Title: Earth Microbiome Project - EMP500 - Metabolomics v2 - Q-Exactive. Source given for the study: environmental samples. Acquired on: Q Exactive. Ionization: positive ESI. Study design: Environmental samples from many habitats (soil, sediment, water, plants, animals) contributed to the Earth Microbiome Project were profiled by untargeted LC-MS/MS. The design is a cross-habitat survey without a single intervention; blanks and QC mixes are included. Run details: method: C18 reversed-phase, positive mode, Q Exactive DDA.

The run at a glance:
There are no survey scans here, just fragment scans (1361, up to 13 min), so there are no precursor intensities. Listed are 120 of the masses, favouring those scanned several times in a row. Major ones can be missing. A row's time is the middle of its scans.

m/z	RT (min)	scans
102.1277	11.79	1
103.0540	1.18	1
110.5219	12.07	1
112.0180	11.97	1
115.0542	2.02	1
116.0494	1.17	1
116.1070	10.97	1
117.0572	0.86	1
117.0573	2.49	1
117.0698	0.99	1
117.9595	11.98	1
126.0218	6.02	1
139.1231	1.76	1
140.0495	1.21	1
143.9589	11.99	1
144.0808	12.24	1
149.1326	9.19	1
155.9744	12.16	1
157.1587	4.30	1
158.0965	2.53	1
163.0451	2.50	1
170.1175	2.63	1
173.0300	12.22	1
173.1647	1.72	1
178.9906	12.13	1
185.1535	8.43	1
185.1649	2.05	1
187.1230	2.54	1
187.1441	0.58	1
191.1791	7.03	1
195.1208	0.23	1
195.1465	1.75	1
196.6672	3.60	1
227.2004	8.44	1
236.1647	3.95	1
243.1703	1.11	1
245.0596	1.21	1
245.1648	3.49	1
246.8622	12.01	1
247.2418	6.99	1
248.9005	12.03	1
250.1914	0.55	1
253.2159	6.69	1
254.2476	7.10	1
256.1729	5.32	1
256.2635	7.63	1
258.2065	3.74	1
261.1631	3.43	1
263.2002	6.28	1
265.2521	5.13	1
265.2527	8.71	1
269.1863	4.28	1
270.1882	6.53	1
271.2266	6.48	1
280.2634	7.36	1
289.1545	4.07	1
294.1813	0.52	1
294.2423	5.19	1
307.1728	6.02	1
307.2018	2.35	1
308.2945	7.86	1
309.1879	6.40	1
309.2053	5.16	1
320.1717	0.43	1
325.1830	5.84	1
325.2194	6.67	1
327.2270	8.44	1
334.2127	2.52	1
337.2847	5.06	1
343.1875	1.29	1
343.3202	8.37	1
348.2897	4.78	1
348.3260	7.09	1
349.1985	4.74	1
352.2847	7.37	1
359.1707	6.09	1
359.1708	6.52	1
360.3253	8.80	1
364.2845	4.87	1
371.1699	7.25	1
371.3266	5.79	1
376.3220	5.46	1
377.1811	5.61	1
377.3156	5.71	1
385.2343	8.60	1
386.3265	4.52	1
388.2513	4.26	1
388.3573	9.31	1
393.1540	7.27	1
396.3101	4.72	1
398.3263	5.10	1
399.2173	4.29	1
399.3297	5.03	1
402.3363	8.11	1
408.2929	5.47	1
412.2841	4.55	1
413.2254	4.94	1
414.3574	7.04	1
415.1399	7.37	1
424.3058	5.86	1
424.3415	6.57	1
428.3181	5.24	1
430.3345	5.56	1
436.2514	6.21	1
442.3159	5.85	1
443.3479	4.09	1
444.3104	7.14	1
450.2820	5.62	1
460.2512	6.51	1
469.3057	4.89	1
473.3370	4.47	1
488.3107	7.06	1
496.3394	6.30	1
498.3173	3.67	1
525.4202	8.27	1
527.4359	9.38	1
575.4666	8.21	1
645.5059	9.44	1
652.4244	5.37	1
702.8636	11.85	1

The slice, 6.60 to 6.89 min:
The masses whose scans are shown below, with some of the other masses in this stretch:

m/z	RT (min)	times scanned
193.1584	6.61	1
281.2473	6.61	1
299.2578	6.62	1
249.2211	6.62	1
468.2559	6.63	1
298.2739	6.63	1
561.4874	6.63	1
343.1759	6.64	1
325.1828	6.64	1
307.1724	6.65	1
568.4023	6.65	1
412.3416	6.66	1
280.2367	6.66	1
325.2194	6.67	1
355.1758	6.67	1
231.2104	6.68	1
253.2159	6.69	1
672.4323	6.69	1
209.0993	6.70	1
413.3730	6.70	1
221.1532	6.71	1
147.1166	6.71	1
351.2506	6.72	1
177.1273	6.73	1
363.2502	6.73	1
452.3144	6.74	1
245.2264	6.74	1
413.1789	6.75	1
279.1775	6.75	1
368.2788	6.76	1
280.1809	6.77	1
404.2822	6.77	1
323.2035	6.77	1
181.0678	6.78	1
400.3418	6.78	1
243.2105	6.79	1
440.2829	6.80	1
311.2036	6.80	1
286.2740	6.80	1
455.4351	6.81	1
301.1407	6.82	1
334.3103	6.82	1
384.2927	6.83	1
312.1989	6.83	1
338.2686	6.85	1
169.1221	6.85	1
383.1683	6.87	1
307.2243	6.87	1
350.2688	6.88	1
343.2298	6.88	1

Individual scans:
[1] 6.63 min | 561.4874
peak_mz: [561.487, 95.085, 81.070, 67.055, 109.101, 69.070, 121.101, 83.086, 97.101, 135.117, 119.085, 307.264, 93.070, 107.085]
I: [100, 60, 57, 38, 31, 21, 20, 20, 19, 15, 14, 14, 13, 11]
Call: Ion formula C36H65O4+; adduct and structure open. Estimated probability 1.00.
Fragment ions: 67.055 C5H7+; 69.070 C5H9+; 81.070 C6H9+; 83.086 C6H11+; 93.070 C7H9+; 95.085 C7H11+; 97.101 C7H13+; 107.085 C8H11+; 109.101 C8H13+; 119.085 C9H11+; 121.101 C9H13+; 135.117 C10H15+; 307.264 C20H35O2+; 561.487 C36H65O4+ precursor

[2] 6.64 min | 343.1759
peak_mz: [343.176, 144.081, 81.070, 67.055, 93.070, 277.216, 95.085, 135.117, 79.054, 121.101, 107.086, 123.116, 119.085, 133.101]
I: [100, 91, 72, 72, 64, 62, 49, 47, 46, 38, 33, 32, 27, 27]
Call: Low-mass fragments fit 144.081 C10H10N+, 135.117 C10H15+, 133.101 C10H13+, 123.116 C9H15+, 121.101 C9H13+, 119.085 C9H11+, 107.086 C8H11+, 95.085 C7H11+, 93.070 C7H9+, 81.070 C6H9+, 79.054 C6H7+, 67.055 C5H7+. Tentative formulas, best first: C18H23N4O3+ 0.11. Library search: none.

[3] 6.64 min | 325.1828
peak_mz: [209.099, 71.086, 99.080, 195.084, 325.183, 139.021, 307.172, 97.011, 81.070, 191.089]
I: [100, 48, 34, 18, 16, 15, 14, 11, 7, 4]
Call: Ion formula C18H29O3S+; adduct and structure open. Estimated probability 0.93.
Fragment ions: 71.086 C5H11+; 81.070 C6H9+; 97.011 C5H5S+; 99.080 C6H11O+; 139.021 C7H7OS+ (loss of C11H22O2); 191.089 C12H15S+ (loss of C6H14O3); 195.084 C11H15OS+ (loss of C7H14O2); 209.099 C12H17OS+ (loss of C6H12O2); 307.172 C18H27O2S+ (loss of H2O); 325.183 C18H29O3S+ precursor

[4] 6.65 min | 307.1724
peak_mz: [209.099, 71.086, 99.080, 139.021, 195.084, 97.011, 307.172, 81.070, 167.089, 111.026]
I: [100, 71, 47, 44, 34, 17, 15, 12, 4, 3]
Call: Ion formula probably C18H27O2S+. Estimated probability 0.80.
Fragment ions: 71.086 C5H11+; 81.070 C6H9+; 97.011 C5H5S+; 99.080 C6H11O+; 139.021 C7H7OS+ (loss of C11H20O); 167.089 C10H15S+ (loss of C8H12O2); 195.084 C11H15OS+ (loss of C7H12O); 209.099 C12H17OS+ (loss of C6H10O); 307.172 C18H27O2S+ precursor

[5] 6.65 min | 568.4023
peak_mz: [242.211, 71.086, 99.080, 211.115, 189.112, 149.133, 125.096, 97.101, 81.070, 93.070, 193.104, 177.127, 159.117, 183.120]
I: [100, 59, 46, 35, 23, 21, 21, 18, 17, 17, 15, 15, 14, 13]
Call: Ion formula probably C32H58NO5S+. Estimated probability 0.68.
Fragment ions: 71.086 C5H11+; 81.070 C6H9+; 93.070 C7H9+; 97.101 C7H13+; 99.080 C6H11O+; 125.096 C8H13O+; 149.133 C11H17+; 159.117 C12H15+; 177.127 C12H17O+; 183.120 C11H19S+; 189.112 C9H17O4+; 193.104 C12H17S+; 211.115 C12H19OS+; 242.211 C14H28NO2+

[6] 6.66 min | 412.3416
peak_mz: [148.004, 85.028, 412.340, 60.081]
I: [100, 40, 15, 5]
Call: acylcarnitine; CAR 17:1; C24H45NO4; [M+H]+. The chain is known only by its carbons and double bonds.
Fragment ions: 60.081 C3H10N+; 85.028 C4H5O2+; 412.340 C24H46NO4+ precursor

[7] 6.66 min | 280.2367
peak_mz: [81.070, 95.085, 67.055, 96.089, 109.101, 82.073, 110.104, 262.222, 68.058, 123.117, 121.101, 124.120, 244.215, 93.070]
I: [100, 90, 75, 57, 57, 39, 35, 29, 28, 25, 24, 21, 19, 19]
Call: Precursor loses 2 H2O to 244.215. Low-mass fragments fit 123.117 C9H15+, 121.101 C9H13+, 109.101 C8H13+, 95.085 C7H11+, 93.070 C7H9+, 81.070 C6H9+, 67.055 C5H7+. No confident formula. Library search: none.

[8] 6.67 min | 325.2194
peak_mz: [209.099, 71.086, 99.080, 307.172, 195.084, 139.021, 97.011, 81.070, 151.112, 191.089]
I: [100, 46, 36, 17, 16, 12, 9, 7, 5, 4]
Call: Tentative formulas, best first: C19H33O2S+ 0.74. If C19H33O2S+: assigned product ions: 209.099 C12H17OS+, 195.084 C11H15OS+, 151.112 C10H15O+, 139.021 C7H7OS+, 99.080 C6H11O+, 97.011 C5H5S+, 81.070 C6H9+, 71.086 C5H11+. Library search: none.

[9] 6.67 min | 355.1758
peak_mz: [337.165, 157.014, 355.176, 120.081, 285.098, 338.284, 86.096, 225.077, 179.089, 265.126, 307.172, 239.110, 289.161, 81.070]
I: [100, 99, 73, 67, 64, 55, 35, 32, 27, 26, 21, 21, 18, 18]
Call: Precursor loses H2O to 337.165, CH4S to 307.172. Low-mass fragments fit 120.081 C8H10N+, 86.096 C5H12N+, 81.070 C6H9+. No confident formula. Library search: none.

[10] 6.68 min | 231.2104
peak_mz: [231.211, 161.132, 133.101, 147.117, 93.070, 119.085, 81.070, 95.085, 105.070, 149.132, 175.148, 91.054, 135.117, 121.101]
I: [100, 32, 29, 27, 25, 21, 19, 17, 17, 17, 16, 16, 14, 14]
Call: Ion formula C17H27+; adduct and structure open. Estimated probability 1.00.
Fragment ions: 81.070 C6H9+ (loss of C11H18); 91.054 C7H7+ (loss of C10H20); 93.070 C7H9+ (loss of C10H18); 95.085 C7H11+ (loss of C10H16); 105.070 C8H9+ (loss of C9H18); 119.085 C9H11+ (loss of C8H16); 121.101 C9H13+ (loss of C8H14); 133.101 C10H13+ (loss of C7H14); 135.117 C10H15+ (loss of C7H12); 147.117 C11H15+ (loss of C6H12); 149.132 C11H17+ (loss of C6H10); 161.132 C12H17+ (loss of C5H10); 175.148 C13H19+ (loss of C4H8); 231.211 C17H27+ precursor

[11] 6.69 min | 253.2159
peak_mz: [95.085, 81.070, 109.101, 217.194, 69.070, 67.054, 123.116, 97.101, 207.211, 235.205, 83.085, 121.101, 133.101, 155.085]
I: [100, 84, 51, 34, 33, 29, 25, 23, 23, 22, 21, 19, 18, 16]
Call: Ion formula C16H29O2+; adduct and structure open. Estimated probability 1.00.
Fragment ions: 67.054 C5H7+ (loss of C11H22O2); 69.070 C5H9+ (loss of C11H20O2); 81.070 C6H9+ (loss of C10H20O2); 83.085 C6H11+ (loss of C10H18O2); 95.085 C7H11+ (loss of C9H18O2); 97.101 C7H13+ (loss of C9H16O2); 109.101 C8H13+ (loss of C8H16O2); 121.101 C9H13+ (loss of C7H16O2); 123.116 C9H15+ (loss of C7H14O2); 133.101 C10H13+; 207.211 C15H27+ (loss of CH2O2); 217.194 C16H25+ (loss of 2 H2O); 235.205 C16H27O+ (loss of H2O)

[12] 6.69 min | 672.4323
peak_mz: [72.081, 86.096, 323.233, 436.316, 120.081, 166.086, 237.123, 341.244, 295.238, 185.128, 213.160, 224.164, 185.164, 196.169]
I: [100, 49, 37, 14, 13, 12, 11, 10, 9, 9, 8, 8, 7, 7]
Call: Ion C36H58N5O7+, likely [M+H]+ of C36H57N5O7; structure open. Estimated probability 0.99.
Fragment ions: 72.081 C4H10N+; 86.096 C5H12N+; 120.081 C8H10N+; 166.086 C9H12NO2+; 185.128 C9H17N2O2+; 185.164 C10H21N2O+; 196.169 C12H22NO+; 213.160 C11H21N2O2+; 224.164 C13H22NO2+; 237.123 C12H17N2O3+; 295.238 C17H31N2O2+; 323.233 C18H31N2O3+; 341.244 C18H33N2O4+; 436.316 C24H42N3O4+

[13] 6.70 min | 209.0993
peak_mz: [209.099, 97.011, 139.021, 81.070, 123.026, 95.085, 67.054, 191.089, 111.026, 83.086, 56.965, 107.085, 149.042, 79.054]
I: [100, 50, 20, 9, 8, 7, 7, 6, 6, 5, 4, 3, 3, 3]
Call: Ion formula C12H17OS+; adduct and structure open. Estimated probability 0.98.
Fragment ions: 67.054 C5H7+ (loss of C7H10OS); 79.054 C6H7+ (loss of C6H10OS); 81.070 C6H9+ (loss of C6H8OS); 83.086 C6H11+ (loss of C6H6OS); 95.085 C7H11+ (loss of C5H6OS); 97.011 C5H5S+ (loss of C7H12O); 107.085 C8H11+ (loss of C4H6OS); 111.026 C6H7S+ (loss of C6H10O); 123.026 C7H7S+ (loss of C5H10O); 139.021 C7H7OS+ (loss of C5H10); 149.042 C9H9S+ (loss of C3H8O); 191.089 C12H15S+ (loss of H2O); 209.099 C12H17OS+ precursor

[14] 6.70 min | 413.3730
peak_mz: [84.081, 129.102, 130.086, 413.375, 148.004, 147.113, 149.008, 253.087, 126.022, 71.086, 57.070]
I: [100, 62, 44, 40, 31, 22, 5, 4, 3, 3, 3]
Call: Level 3: C24H48N2O3 | [M+H]+ | Lys-C18:0 or isomer | CCCCCCCCCCCCCCCCCC(=O)NC(CCCCN)C(=O)O Branching and double-bond position are not determined by this spectrum.
Fragment ions: 84.081 C5H10N+; 129.102 C6H13N2O+; 130.086 C6H12NO2+; 147.113 C6H15N2O2+; 413.375 C24H49N2O3+ precursor

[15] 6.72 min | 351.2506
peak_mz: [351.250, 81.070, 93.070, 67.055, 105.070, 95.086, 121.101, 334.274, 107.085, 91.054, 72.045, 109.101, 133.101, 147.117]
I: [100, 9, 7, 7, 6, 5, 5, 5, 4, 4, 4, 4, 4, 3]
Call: Ion formula probably C19H36NaO4+. This ion alone may not settle the call. Estimated probability 0.77.
Fragment ions: 67.055 C5H7+; 81.070 C6H9+; 91.054 C7H7+; 93.070 C7H9+; 95.086 C7H11+; 105.070 C8H9+; 107.085 C8H11+; 109.101 C8H13+; 121.101 C9H13+; 133.101 C10H13+; 147.117 C11H15+; 351.250 C19H36NaO4+ precursor

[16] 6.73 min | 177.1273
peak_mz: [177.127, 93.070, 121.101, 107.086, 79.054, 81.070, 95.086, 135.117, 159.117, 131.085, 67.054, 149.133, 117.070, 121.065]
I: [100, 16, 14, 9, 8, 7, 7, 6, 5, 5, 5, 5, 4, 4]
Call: Ion formula C12H17O+; adduct and structure open. Estimated probability 1.00.
Fragment ions: 67.054 C5H7+ (loss of C7H10O); 79.054 C6H7+ (loss of C6H10O); 81.070 C6H9+ (loss of C6H8O); 93.070 C7H9+ (loss of C5H8O); 95.086 C7H11+ (loss of C5H6O); 107.086 C8H11+ (loss of C4H6O); 117.070 C9H9+ (loss of C3H8O); 121.065 C8H9O+ (loss of C4H8); 121.101 C9H13+ (loss of C3H4O); 131.085 C10H11+ (loss of C2H6O); 135.117 C10H15+ (loss of C2H2O); 149.133 C11H17+ (loss of CO); 159.117 C12H15+ (loss of H2O); 177.127 C12H17O+ precursor

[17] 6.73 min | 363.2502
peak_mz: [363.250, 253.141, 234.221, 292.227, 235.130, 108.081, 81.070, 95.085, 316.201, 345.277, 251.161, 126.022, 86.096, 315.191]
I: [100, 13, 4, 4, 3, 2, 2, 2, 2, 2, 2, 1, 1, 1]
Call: Ion C20H36NaO4+, likely [M+Na]+ of C20H36O4; structure open. This ion alone may not settle the call. Estimated probability 0.86.
Fragment ions: 81.070 C6H9+; 95.085 C7H11+; 235.130 C12H20NaO3+ (loss of C8H16O); 251.161 C13H24NaO3+ (loss of C7H12O); 253.141 C12H22NaO4+ (loss of C8H14); 363.250 C20H36NaO4+ precursor

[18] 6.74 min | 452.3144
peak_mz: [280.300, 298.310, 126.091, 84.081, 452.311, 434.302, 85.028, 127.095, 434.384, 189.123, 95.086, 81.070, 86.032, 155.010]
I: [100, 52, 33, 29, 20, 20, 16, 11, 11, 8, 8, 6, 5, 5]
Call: [M+H]+ of LPE O-17:1, C22H46NO6P. Estimated probability 0.92.
Fragment ions: 81.070 C6H9+; 84.081 C5H10N+; 85.028 C4H5O2+; 95.086 C7H11+; 126.091 C7H12NO+; 155.010 C3H8O5P+; 280.300 C19H38N+ (loss of C3H9O6P); 298.310 C19H40NO+ (loss of C3H7O5P); 434.302 C22H45NO5P+ (loss of H2O); 452.311 C22H47NO6P+ precursor

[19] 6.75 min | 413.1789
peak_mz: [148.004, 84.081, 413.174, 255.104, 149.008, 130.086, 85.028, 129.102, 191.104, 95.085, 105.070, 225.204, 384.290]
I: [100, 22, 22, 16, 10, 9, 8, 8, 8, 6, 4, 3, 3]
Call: Low-mass fragments fit 130.086 C6H12NO2+, 129.102 C6H13N2O+, 95.085 C7H11+, 85.028 C4H5O2+, 84.081 C5H10N+. No confident formula. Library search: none.

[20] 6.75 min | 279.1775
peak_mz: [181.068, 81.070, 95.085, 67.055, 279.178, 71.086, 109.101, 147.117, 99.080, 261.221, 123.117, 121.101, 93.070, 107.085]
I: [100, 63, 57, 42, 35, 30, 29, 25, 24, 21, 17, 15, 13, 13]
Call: Low-mass fragments fit 147.117 C11H15+, 123.117 C9H15+, 121.101 C9H13+, 109.101 C8H13+, 107.085 C8H11+, 99.080 C6H11O+, 95.085 C7H11+, 93.070 C7H9+, 81.070 C6H9+, 71.086 C5H11+, 67.055 C5H7+. Tentative formulas, best first: C17H27OS+ 0.42. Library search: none.

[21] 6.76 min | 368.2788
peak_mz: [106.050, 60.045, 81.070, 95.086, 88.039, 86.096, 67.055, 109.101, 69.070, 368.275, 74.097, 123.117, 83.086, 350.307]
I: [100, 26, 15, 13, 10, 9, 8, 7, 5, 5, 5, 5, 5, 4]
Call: Ion formula C21H38NO4+; adduct and structure open. Estimated probability 1.00. Likely class: Carboxylic acids and derivatives.
Fragment ions: 60.045 C2H6NO+; 67.055 C5H7+; 69.070 C5H9+; 74.097 C4H12N+; 81.070 C6H9+; 83.086 C6H11+; 86.096 C5H12N+; 88.039 C3H6NO2+; 95.086 C7H11+; 106.050 C3H8NO3+; 109.101 C8H13+; 123.117 C9H15+; 368.275 C21H38NO4+ precursor

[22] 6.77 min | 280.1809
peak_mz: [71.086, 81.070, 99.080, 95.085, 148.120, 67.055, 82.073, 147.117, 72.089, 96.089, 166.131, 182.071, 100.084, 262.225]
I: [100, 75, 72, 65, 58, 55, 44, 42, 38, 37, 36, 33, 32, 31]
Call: Low-mass fragments fit 147.117 C11H15+, 95.085 C7H11+, 81.070 C6H9+, 71.086 C5H11+, 67.055 C5H7+. No confident formula. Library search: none.

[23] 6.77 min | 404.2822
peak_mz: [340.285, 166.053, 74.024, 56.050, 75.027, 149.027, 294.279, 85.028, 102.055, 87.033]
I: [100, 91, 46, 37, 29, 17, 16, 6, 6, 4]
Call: Ion C21H42NO4S+, likely [M+H]+ of C21H41NO4S; structure open. Estimated probability 1.00. Likely class: Carboxylic acids and derivatives.
Fragment ions: 56.050 C3H6N+; 74.024 C2H4NO2+; 75.027 C3H7S+; 85.028 C4H5O2+; 102.055 C4H8NO2+; 149.027 C5H9O3S+; 166.053 C5H12NO3S+; 294.279 C19H36NO+ (loss of C2H6O3S); 340.285 C20H38NO3+ (loss of CH4OS)
Candidates for C21H41NO4S [M+H]+, with the chance of each: 2-(hexadecanoylamino)-4-methylsulfinylbutanoic acid, CCCCCCCCCCCCCCCC(=O)NC(CCS(C)=O)C(=O)O (in silico), p=16%; something else, p=84%

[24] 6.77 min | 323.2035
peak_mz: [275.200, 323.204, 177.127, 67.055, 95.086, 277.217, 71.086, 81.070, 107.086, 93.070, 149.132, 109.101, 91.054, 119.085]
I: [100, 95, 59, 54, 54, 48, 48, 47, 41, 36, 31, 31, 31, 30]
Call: Ion formula probably C19H31O2S+. Estimated probability 0.52.
Fragment ions: 67.055 C5H7+; 71.086 C5H11+; 81.070 C6H9+; 91.054 C7H7+; 93.070 C7H9+; 95.086 C7H11+; 107.086 C8H11+; 109.101 C8H13+; 119.085 C9H11+; 149.132 C11H17+ (loss of C8H14O2S); 177.127 C12H17O+ (loss of C7H14OS); 275.200 C18H27O2+ (loss of CH4S); 277.217 C18H29O2+ (loss of CH2S); 323.204 C19H31O2S+ precursor

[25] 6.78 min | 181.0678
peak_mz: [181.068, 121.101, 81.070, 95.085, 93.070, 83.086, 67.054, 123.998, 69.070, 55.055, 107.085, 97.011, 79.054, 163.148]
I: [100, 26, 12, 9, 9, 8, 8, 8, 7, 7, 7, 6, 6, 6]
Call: Ion formula probably C10H13OS+. Estimated probability 0.52.
Fragment ions: 55.055 C4H7+ (loss of C6H6OS); 67.054 C5H7+ (loss of C5H6OS); 69.070 C5H9+ (loss of C5H4OS); 79.054 C6H7+ (loss of C4H6OS); 81.070 C6H9+ (loss of C4H4OS); 83.086 C6H11+ (loss of C4H2OS); 93.070 C7H9+ (loss of C3H4OS); 95.085 C7H11+ (loss of C3H2OS); 97.011 C5H5S+ (loss of C5H8O); 107.085 C8H11+ (loss of C2H2OS); 121.101 C9H13+ (loss of COS); 123.998 C6H4OS+•; 181.068 C10H13OS+ precursor

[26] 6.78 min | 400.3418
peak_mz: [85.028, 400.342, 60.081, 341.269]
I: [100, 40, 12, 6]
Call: Ion formula C23H46NO4+; adduct and structure open. Estimated probability 1.00. Likely class: Fatty Acyls.
Fragment ions: 60.081 C3H10N+; 85.028 C4H5O2+; 341.269 C20H37O4+ (loss of C3H9N); 400.342 C23H46NO4+ precursor

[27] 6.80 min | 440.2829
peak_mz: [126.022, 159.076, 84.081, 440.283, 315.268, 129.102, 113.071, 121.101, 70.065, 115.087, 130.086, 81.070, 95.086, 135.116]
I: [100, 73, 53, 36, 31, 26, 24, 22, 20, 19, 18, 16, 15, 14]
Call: Ion formula C24H42NO4S+; adduct and structure open. Estimated probability 0.97.
Fragment ions: 70.065 C4H8N+; 81.070 C6H9+; 84.081 C5H10N+; 95.086 C7H11+; 121.101 C9H13+; 126.022 C2H8NO3S+; 130.086 C6H12NO2+; 135.116 C10H15+; 315.268 C22H35O+ (loss of C2H7NO3S); 440.283 C24H42NO4S+ precursor

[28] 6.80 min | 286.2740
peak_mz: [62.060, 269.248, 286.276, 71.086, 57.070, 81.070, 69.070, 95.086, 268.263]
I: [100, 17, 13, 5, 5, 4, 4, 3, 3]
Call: Pentadecanoyl Ethanolamide, C17H35NO2, [M+H]+, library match (level 2). SMILES CCCCCCCCCCCCCCC(=O)NCCO Lipid shorthand: NAE 15:0. Chain isomers are possible.
Fragment ions: 57.070 C4H9+; 62.060 C2H8NO+; 69.070 C5H9+; 71.086 C5H11+; 81.070 C6H9+; 95.086 C7H11+; 268.263 C17H34NO+ (loss of H2O); 269.248 C17H33O2+ (loss of NH3); 286.276 C17H36NO2+ precursor

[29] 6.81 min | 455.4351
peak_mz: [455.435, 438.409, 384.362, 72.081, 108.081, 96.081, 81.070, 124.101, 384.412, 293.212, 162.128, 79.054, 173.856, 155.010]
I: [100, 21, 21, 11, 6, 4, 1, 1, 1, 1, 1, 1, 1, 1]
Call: Ion C31H55N2+, likely [M+H]+ of C31H54N2; structure open. Estimated probability 0.78. Likely class: Steroids and steroid derivatives.
Fragment ions: 72.081 C4H10N+; 79.054 C6H7+; 81.070 C6H9+; 96.081 C6H10N+; 108.081 C7H10N+; 162.128 C11H16N+; 384.362 C27H46N+ (loss of C4H9N); 438.409 C31H52N+ (loss of NH3); 455.435 C31H55N2+ precursor
Candidates for C31H54N2 [M+H]+, with the chance of each: CC(C)CCCC(C)C1CCC2C3CCC4=CC(=NCCCCN)CCC4(C)C3CCC12C (in silico), p=16%; something else, p=84%

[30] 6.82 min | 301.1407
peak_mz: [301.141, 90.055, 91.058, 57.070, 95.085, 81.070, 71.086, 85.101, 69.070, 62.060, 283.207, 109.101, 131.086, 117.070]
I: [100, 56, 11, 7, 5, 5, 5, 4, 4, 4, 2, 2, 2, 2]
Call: Ion formula probably C16H22NaO4+. A better scan would help confirm this.

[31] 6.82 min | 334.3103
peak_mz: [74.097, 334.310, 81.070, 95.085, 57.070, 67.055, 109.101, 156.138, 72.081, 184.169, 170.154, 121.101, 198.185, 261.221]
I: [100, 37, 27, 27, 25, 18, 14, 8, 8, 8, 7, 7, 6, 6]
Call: Ion formula C22H40NO+; adduct and structure open. Estimated probability 1.00.
Fragment ions: 57.070 C4H9+; 67.055 C5H7+; 72.081 C4H10N+; 74.097 C4H12N+; 81.070 C6H9+; 95.085 C7H11+; 109.101 C8H13+; 121.101 C9H13+; 156.138 C9H18NO+ (loss of C13H22); 170.154 C10H20NO+ (loss of C12H20); 184.169 C11H22NO+ (loss of C11H18); 198.185 C12H24NO+ (loss of C10H16); 261.221 C18H29O+ (loss of C4H11N); 334.310 C22H40NO+ precursor

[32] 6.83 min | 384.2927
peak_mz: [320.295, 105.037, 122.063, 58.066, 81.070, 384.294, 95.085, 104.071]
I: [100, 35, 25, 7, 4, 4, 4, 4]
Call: Ion formula probably C22H42NO2S+. Estimated probability 0.58.
Fragment ions: 58.066 C3H8N+; 81.070 C6H9+; 105.037 C4H9OS+; 122.063 C4H12NOS+; 320.295 C21H38NO+ (loss of CH4OS); 384.294 C22H42NO2S+ precursor

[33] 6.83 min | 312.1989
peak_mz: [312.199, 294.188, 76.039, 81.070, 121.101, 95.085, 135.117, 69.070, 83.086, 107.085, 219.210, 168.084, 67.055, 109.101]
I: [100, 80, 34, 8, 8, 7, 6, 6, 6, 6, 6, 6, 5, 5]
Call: Ion formula C17H30NO2S+; adduct and structure open. Estimated probability 0.94.
Fragment ions: 67.055 C5H7+; 69.070 C5H9+; 76.039 C2H6NO2+; 81.070 C6H9+; 83.086 C6H11+; 95.085 C7H11+; 107.085 C8H11+; 109.101 C8H13+; 121.101 C9H13+ (loss of C8H17NO2S); 135.117 C10H15+ (loss of C7H15NO2S); 168.084 C9H14NS+ (loss of C8H16O2); 219.210 C16H27+ (loss of CH3NO2S); 294.188 C17H28NOS+ (loss of H2O); 312.199 C17H30NO2S+ precursor

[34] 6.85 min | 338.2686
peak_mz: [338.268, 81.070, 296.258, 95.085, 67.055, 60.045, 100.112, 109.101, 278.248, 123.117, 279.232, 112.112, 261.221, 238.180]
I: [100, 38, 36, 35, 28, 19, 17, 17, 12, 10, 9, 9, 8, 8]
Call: Ion formula C20H36NO3+; adduct and structure open. Estimated probability 1.00.
Fragment ions: 60.045 C2H6NO+; 67.055 C5H7+; 81.070 C6H9+; 95.085 C7H11+; 100.112 C6H14N+; 109.101 C8H13+; 112.112 C7H14N+; 123.117 C9H15+; 238.180 C14H24NO2+ (loss of C6H12O); 261.221 C18H29O+ (loss of C2H7NO2); 278.248 C18H32NO+ (loss of C2H4O2); 279.232 C18H31O2+ (loss of C2H5NO); 296.258 C18H34NO2+ (loss of C2H2O); 338.268 C20H36NO3+ precursor

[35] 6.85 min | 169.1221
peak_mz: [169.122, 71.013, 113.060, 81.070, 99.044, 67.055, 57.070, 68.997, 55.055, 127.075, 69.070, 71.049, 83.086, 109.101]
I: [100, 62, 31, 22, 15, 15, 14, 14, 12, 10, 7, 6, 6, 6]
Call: Ion formula C10H17O2+; adduct and structure open. Estimated probability 1.00.
Fragment ions: 55.055 C4H7+ (loss of C6H10O2); 57.070 C4H9+ (loss of C6H8O2); 67.055 C5H7+ (loss of C5H10O2); 68.997 C3HO2+ (loss of C7H16); 69.070 C5H9+ (loss of C5H8O2); 71.013 C3H3O2+ (loss of C7H14); 71.049 C4H7O+ (loss of C6H10O); 81.070 C6H9+ (loss of C4H8O2); 83.086 C6H11+ (loss of C4H6O2); 99.044 C5H7O2+ (loss of C5H10); 109.101 C8H13+ (loss of C2H4O2); 113.060 C6H9O2+ (loss of C4H8); 127.075 C7H11O2+ (loss of C3H6); 169.122 C10H17O2+ precursor

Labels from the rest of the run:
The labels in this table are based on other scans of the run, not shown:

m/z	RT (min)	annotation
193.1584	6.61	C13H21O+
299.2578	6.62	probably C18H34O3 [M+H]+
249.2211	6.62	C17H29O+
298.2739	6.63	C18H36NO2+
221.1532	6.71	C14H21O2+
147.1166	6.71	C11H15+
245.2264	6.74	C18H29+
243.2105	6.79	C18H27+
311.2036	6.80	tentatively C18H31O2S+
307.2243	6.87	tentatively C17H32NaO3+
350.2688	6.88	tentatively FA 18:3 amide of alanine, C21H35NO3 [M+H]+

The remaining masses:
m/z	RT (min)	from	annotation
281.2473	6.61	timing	probably [M+H-H2O]+ of the molecule that gives 299.2578 (C18H34O3)
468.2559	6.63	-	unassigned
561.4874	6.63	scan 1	C36H65O4+
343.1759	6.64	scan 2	unassigned
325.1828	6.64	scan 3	C18H29O3S+
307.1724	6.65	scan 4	tentatively C18H27O2S+
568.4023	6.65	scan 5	tentatively C32H58NO5S+
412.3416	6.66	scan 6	CAR 17:1, C24H45NO4 [M+H]+
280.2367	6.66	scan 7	unassigned
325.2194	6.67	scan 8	unassigned
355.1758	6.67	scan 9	unassigned
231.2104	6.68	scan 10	C17H27+
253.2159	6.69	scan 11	C16H29O2+
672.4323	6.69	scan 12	probably C36H57N5O7 [M+H]+
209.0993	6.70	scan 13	C12H17OS+
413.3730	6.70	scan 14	tentatively Lys-C18:0 or an isomer, C24H48N2O3 [M+H]+
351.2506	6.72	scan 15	tentatively C19H36NaO4+
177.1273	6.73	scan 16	C12H17O+
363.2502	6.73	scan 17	probably C20H36O4 [M+Na]+
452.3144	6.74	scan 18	LPE O-17:1, C22H46NO6P [M+H]+
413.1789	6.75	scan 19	unassigned
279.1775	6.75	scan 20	unassigned
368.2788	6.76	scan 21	C21H38NO4+
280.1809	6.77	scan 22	unassigned
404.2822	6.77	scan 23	probably C21H41NO4S [M+H]+
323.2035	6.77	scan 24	tentatively C19H31O2S+
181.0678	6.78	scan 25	tentatively C10H13OS+
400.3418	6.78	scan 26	C23H46NO4+
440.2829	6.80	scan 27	C24H42NO4S+
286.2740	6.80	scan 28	putatively Pentadecanoyl Ethanolamide or an isomer, C17H35NO2 [M+H]+
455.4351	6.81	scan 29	probably C31H54N2 [M+H]+
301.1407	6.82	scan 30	tentatively C16H22NaO4+
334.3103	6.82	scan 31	C22H40NO+
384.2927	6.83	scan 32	tentatively C22H42NO2S+
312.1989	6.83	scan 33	C17H30NO2S+
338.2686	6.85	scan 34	C20H36NO3+
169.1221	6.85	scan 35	C10H17O2+
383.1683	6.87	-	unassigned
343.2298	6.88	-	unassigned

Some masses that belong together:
- At 6.62 min, 2 masses probably come from one molecule, C18H34O3: 299.2578 [M+H]+ and 281.2473 [M+H-H2O]+.